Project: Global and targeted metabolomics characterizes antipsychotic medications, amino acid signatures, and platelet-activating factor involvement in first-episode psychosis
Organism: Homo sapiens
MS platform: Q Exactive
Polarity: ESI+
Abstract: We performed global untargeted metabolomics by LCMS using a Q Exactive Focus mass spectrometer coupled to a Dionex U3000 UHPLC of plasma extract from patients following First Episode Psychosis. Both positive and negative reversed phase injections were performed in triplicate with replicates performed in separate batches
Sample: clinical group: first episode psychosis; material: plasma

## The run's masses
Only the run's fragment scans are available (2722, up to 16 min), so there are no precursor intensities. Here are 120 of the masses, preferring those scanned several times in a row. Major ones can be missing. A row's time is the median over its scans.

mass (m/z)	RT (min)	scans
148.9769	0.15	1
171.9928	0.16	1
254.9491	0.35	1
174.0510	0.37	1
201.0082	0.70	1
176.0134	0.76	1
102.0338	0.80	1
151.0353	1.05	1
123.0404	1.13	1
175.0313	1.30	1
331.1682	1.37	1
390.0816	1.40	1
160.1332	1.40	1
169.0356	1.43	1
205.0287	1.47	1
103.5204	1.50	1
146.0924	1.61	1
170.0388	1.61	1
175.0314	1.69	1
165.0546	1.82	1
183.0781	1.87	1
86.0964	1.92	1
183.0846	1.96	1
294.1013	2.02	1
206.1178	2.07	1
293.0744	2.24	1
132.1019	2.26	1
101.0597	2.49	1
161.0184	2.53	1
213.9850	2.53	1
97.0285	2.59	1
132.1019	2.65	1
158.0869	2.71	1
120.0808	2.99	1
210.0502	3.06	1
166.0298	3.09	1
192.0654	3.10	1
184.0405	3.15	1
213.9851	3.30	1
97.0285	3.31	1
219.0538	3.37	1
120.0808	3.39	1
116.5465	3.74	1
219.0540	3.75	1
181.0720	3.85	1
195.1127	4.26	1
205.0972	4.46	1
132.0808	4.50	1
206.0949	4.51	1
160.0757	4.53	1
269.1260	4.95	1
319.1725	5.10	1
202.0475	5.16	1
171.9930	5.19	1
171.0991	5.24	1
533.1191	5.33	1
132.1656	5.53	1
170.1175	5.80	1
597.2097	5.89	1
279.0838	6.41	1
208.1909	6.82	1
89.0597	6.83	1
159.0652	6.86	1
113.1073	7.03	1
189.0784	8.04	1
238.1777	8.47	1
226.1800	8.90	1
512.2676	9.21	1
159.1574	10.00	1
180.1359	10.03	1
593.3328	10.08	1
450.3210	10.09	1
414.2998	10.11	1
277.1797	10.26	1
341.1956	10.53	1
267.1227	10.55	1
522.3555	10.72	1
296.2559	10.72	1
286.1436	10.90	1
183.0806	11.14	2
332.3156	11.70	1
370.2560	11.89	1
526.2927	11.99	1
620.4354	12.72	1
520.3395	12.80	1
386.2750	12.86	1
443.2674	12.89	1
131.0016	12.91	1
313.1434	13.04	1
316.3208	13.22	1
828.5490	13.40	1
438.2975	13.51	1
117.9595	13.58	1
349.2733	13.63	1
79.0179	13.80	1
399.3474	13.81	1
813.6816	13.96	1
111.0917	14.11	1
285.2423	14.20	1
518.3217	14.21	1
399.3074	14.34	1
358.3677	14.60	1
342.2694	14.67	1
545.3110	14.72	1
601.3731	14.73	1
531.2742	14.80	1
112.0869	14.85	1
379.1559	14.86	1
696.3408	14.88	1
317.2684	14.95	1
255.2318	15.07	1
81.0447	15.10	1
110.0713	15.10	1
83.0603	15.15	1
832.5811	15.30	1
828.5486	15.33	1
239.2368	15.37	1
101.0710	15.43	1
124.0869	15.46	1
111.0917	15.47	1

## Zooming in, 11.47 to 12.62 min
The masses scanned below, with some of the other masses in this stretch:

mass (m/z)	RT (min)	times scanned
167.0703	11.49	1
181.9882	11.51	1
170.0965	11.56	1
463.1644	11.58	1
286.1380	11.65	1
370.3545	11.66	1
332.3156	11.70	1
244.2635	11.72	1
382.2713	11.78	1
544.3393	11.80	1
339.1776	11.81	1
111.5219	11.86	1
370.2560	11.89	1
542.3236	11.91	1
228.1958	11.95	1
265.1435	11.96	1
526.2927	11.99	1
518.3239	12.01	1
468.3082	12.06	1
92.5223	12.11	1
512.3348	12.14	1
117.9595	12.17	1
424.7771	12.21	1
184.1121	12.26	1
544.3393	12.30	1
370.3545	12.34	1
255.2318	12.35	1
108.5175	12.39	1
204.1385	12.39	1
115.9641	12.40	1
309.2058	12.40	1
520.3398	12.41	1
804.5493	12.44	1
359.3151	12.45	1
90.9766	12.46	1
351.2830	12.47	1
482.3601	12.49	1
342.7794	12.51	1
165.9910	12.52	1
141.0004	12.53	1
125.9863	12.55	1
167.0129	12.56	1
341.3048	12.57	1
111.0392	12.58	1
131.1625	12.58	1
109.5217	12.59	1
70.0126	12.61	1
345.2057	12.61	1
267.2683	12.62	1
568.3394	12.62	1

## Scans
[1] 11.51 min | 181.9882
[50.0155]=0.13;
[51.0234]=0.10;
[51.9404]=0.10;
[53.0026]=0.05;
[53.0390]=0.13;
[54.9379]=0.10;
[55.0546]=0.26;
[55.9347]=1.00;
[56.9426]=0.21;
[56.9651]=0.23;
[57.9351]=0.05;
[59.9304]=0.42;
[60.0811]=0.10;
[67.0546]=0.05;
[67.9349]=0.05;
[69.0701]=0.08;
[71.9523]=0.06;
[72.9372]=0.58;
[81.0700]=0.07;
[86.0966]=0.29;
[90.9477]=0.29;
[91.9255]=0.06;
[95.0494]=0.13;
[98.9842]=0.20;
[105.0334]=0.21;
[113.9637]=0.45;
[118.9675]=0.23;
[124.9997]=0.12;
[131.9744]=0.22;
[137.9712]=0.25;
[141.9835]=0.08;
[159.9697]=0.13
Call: Reads as inorganic or metal-containing ion. Estimated probability 0.80.

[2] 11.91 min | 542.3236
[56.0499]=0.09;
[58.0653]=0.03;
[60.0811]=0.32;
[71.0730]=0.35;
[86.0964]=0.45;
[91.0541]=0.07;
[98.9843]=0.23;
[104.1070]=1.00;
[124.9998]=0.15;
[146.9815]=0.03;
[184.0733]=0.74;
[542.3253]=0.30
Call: Composition C28H49NO7P+; not identified further. Estimated probability 1.00. Class: Glycerophospholipids.

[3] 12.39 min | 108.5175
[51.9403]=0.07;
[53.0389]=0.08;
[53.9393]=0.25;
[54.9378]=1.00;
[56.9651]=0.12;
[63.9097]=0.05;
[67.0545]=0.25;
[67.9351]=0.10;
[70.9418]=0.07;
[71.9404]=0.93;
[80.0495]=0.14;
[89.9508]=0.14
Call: Reads as inorganic or metal-containing ion. Estimated probability 0.80.

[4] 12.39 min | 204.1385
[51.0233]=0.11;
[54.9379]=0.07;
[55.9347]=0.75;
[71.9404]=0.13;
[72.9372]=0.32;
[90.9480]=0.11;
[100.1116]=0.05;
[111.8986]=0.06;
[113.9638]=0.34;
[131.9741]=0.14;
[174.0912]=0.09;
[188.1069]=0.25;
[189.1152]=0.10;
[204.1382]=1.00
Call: Best ion formula, uncertain: C13H18NO+. This spectrum alone may not be enough to confirm it. Much of the strong signal is not assigned to this ion.

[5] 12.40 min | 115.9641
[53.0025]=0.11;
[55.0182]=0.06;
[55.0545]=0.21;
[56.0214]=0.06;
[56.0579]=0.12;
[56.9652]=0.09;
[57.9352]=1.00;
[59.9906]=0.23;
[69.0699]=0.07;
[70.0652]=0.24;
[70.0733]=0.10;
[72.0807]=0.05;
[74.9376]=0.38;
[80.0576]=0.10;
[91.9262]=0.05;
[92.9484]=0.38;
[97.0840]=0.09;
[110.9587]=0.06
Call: Reads as nickel adduct ion (NiC2H4NO+). Estimated probability 0.51.

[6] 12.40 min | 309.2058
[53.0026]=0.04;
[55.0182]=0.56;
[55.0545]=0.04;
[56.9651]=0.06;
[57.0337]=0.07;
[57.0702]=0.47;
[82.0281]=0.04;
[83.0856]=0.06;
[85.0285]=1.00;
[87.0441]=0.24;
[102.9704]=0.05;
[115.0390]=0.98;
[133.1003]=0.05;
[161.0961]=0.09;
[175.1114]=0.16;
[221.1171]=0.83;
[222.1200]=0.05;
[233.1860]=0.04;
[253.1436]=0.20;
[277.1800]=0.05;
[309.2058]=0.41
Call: Mass differences fit C4H8 to 253.1436. Likely formula C18H28O4 ([M+H]+, ion C18H29O4+). Estimated probability 0.80.

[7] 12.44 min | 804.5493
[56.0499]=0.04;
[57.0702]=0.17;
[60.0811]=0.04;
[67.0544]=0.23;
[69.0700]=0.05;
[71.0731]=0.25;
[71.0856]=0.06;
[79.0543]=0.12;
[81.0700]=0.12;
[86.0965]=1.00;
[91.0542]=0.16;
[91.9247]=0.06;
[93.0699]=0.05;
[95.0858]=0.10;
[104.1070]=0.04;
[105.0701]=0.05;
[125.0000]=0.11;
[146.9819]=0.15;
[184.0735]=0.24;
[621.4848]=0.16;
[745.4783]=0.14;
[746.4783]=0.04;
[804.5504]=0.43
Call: Mass differences fit C3H9N to 745.4783. Small ions: 91.0542 C7H7+, 86.0965 C5H12N+, 81.0700 C6H9+, 67.0544 C5H7+, 57.0702 C4H9+. Commonly read as 91.0542 (benzyl or tropylium), though other structures fit. Formula: undetermined. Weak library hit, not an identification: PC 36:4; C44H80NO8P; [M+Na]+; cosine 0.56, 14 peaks.

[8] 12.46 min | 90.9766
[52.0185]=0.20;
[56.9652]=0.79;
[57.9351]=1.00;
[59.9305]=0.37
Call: Reads as salt cluster ion. Estimated probability 0.80.

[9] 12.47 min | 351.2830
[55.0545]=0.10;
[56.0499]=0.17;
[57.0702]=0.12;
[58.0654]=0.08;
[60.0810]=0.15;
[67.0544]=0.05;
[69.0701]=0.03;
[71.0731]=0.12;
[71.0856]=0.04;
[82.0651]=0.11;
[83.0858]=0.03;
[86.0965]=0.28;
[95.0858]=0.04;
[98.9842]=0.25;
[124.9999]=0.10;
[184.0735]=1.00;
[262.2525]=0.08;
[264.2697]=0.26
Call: Small ions: 86.0965 C5H12N+, 82.0651 C5H8N+, 60.0810 C3H10N+, 57.0702 C4H9+, 56.0499 C3H6N+. Formula: undetermined. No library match.

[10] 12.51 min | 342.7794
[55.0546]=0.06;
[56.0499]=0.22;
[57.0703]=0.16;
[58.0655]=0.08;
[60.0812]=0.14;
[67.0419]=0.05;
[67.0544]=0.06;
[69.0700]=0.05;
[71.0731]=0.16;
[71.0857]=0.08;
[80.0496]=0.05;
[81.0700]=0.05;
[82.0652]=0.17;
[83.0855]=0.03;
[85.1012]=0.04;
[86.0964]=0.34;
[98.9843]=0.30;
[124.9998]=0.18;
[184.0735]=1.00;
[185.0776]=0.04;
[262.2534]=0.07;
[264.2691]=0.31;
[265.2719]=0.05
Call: Small ions: 86.0964 C5H12N+, 82.0652 C5H8N+, 60.0812 C3H10N+, 57.0703 C4H9+, 56.0499 C3H6N+. Formula: undetermined. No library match.

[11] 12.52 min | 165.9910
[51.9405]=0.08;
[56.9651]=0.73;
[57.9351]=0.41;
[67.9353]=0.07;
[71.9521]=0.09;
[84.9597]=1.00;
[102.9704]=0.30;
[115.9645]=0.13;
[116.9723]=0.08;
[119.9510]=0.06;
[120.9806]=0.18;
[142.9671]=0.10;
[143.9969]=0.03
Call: Reads as inorganic or metal-containing ion. Estimated probability 0.80.

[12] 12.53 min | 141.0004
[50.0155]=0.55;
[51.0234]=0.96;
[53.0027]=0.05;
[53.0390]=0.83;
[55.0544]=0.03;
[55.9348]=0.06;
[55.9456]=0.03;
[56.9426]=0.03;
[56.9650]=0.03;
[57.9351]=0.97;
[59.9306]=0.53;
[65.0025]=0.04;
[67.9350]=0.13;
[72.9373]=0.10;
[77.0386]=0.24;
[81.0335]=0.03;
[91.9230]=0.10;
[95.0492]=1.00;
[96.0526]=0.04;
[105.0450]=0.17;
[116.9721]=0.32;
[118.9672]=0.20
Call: Composition C6H5O2S+; not identified further. Much of the strong signal is not assigned to this ion.

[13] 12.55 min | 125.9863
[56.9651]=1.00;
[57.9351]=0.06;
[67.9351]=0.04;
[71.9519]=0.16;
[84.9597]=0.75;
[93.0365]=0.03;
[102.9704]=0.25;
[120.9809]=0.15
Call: Reads as inorganic or metal-containing ion. Estimated probability 0.80.

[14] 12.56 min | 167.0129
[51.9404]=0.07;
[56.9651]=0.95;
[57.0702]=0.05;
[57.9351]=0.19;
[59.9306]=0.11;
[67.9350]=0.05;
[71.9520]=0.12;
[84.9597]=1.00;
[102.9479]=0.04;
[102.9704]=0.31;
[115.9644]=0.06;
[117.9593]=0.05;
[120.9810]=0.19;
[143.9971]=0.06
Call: Reads as inorganic or metal-containing ion. Estimated probability 0.80.

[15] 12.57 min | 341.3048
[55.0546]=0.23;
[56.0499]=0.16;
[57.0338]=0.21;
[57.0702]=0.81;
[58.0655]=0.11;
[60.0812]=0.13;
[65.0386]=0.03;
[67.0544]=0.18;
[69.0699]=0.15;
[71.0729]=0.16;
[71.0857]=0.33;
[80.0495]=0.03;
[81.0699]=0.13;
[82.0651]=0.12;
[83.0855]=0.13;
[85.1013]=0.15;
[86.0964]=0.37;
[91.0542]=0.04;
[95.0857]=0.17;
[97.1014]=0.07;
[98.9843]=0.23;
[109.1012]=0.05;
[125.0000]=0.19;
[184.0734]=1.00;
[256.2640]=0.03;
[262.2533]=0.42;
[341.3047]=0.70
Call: Small ions: 86.0964 C5H12N+, 71.0857 C5H11+, 57.0702 C4H9+, 57.0338 C3H5O+, 55.0546 C4H7+. Formula: undetermined. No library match.

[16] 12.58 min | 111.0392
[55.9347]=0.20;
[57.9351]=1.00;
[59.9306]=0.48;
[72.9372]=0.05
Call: Reads as inorganic or metal-containing ion. Estimated probability 0.80.

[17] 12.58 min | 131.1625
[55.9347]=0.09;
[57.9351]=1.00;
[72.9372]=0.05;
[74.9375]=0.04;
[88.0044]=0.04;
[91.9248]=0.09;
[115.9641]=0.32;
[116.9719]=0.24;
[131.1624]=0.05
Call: Reads as inorganic or metal-containing ion. Estimated probability 0.80.

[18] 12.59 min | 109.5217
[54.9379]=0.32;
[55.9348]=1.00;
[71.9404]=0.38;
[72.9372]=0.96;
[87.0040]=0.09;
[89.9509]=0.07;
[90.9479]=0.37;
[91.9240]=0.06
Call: Reads as inorganic or metal-containing ion. Estimated probability 0.80.

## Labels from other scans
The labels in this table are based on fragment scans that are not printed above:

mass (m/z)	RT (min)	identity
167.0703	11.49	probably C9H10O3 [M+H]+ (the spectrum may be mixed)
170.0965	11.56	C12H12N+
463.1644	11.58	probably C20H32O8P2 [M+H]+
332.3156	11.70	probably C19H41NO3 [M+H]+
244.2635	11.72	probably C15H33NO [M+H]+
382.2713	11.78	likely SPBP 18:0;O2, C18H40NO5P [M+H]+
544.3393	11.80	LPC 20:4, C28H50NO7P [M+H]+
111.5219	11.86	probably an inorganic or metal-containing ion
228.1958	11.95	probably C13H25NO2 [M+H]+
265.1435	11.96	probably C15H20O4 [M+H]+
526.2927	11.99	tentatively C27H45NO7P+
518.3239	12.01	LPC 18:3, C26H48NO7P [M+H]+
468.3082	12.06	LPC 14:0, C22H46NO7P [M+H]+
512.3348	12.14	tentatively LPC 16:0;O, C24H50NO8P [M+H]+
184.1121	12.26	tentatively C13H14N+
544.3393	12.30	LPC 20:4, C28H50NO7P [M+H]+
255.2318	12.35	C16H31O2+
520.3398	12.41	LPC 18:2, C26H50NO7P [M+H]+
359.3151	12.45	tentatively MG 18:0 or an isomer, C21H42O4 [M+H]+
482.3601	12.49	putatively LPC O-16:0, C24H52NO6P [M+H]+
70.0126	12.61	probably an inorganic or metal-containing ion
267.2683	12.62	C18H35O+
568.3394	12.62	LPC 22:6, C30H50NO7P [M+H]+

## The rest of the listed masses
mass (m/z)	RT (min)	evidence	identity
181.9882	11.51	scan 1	probably an inorganic or metal-containing ion
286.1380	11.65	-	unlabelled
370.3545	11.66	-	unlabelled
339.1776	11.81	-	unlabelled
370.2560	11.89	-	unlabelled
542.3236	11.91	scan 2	C28H49NO7P+
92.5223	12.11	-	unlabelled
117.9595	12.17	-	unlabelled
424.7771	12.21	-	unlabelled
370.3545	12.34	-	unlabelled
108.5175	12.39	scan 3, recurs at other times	probably an inorganic or metal-containing ion (perhaps background, or a peak's tail)
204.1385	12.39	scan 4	tentatively C13H18NO+ (the spectrum may be mixed)
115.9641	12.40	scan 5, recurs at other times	probably a nickel adduct ion (perhaps background, or a peak's tail)
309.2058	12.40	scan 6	probably C18H28O4 [M+H]+
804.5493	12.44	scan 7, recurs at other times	unlabelled (perhaps background, or a peak's tail)
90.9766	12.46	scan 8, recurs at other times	probably a salt cluster ion (perhaps background, or a peak's tail)
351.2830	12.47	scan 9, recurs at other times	unlabelled (perhaps background, or a peak's tail)
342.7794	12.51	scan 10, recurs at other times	unlabelled (perhaps background, or a peak's tail)
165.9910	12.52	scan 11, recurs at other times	probably an inorganic or metal-containing ion (perhaps background, or a peak's tail)
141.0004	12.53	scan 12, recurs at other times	probably C6H5O2S+ (the spectrum may be mixed) (perhaps background, or a peak's tail)
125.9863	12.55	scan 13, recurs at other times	probably an inorganic or metal-containing ion (perhaps background, or a peak's tail)
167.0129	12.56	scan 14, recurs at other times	probably an inorganic or metal-containing ion (perhaps background, or a peak's tail)
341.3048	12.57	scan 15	unlabelled
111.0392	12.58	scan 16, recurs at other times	probably an inorganic or metal-containing ion (perhaps background, or a peak's tail)
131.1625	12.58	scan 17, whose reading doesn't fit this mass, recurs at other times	unlabelled (perhaps background, or a peak's tail)
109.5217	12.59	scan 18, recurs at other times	probably an inorganic or metal-containing ion (perhaps background, or a peak's tail)
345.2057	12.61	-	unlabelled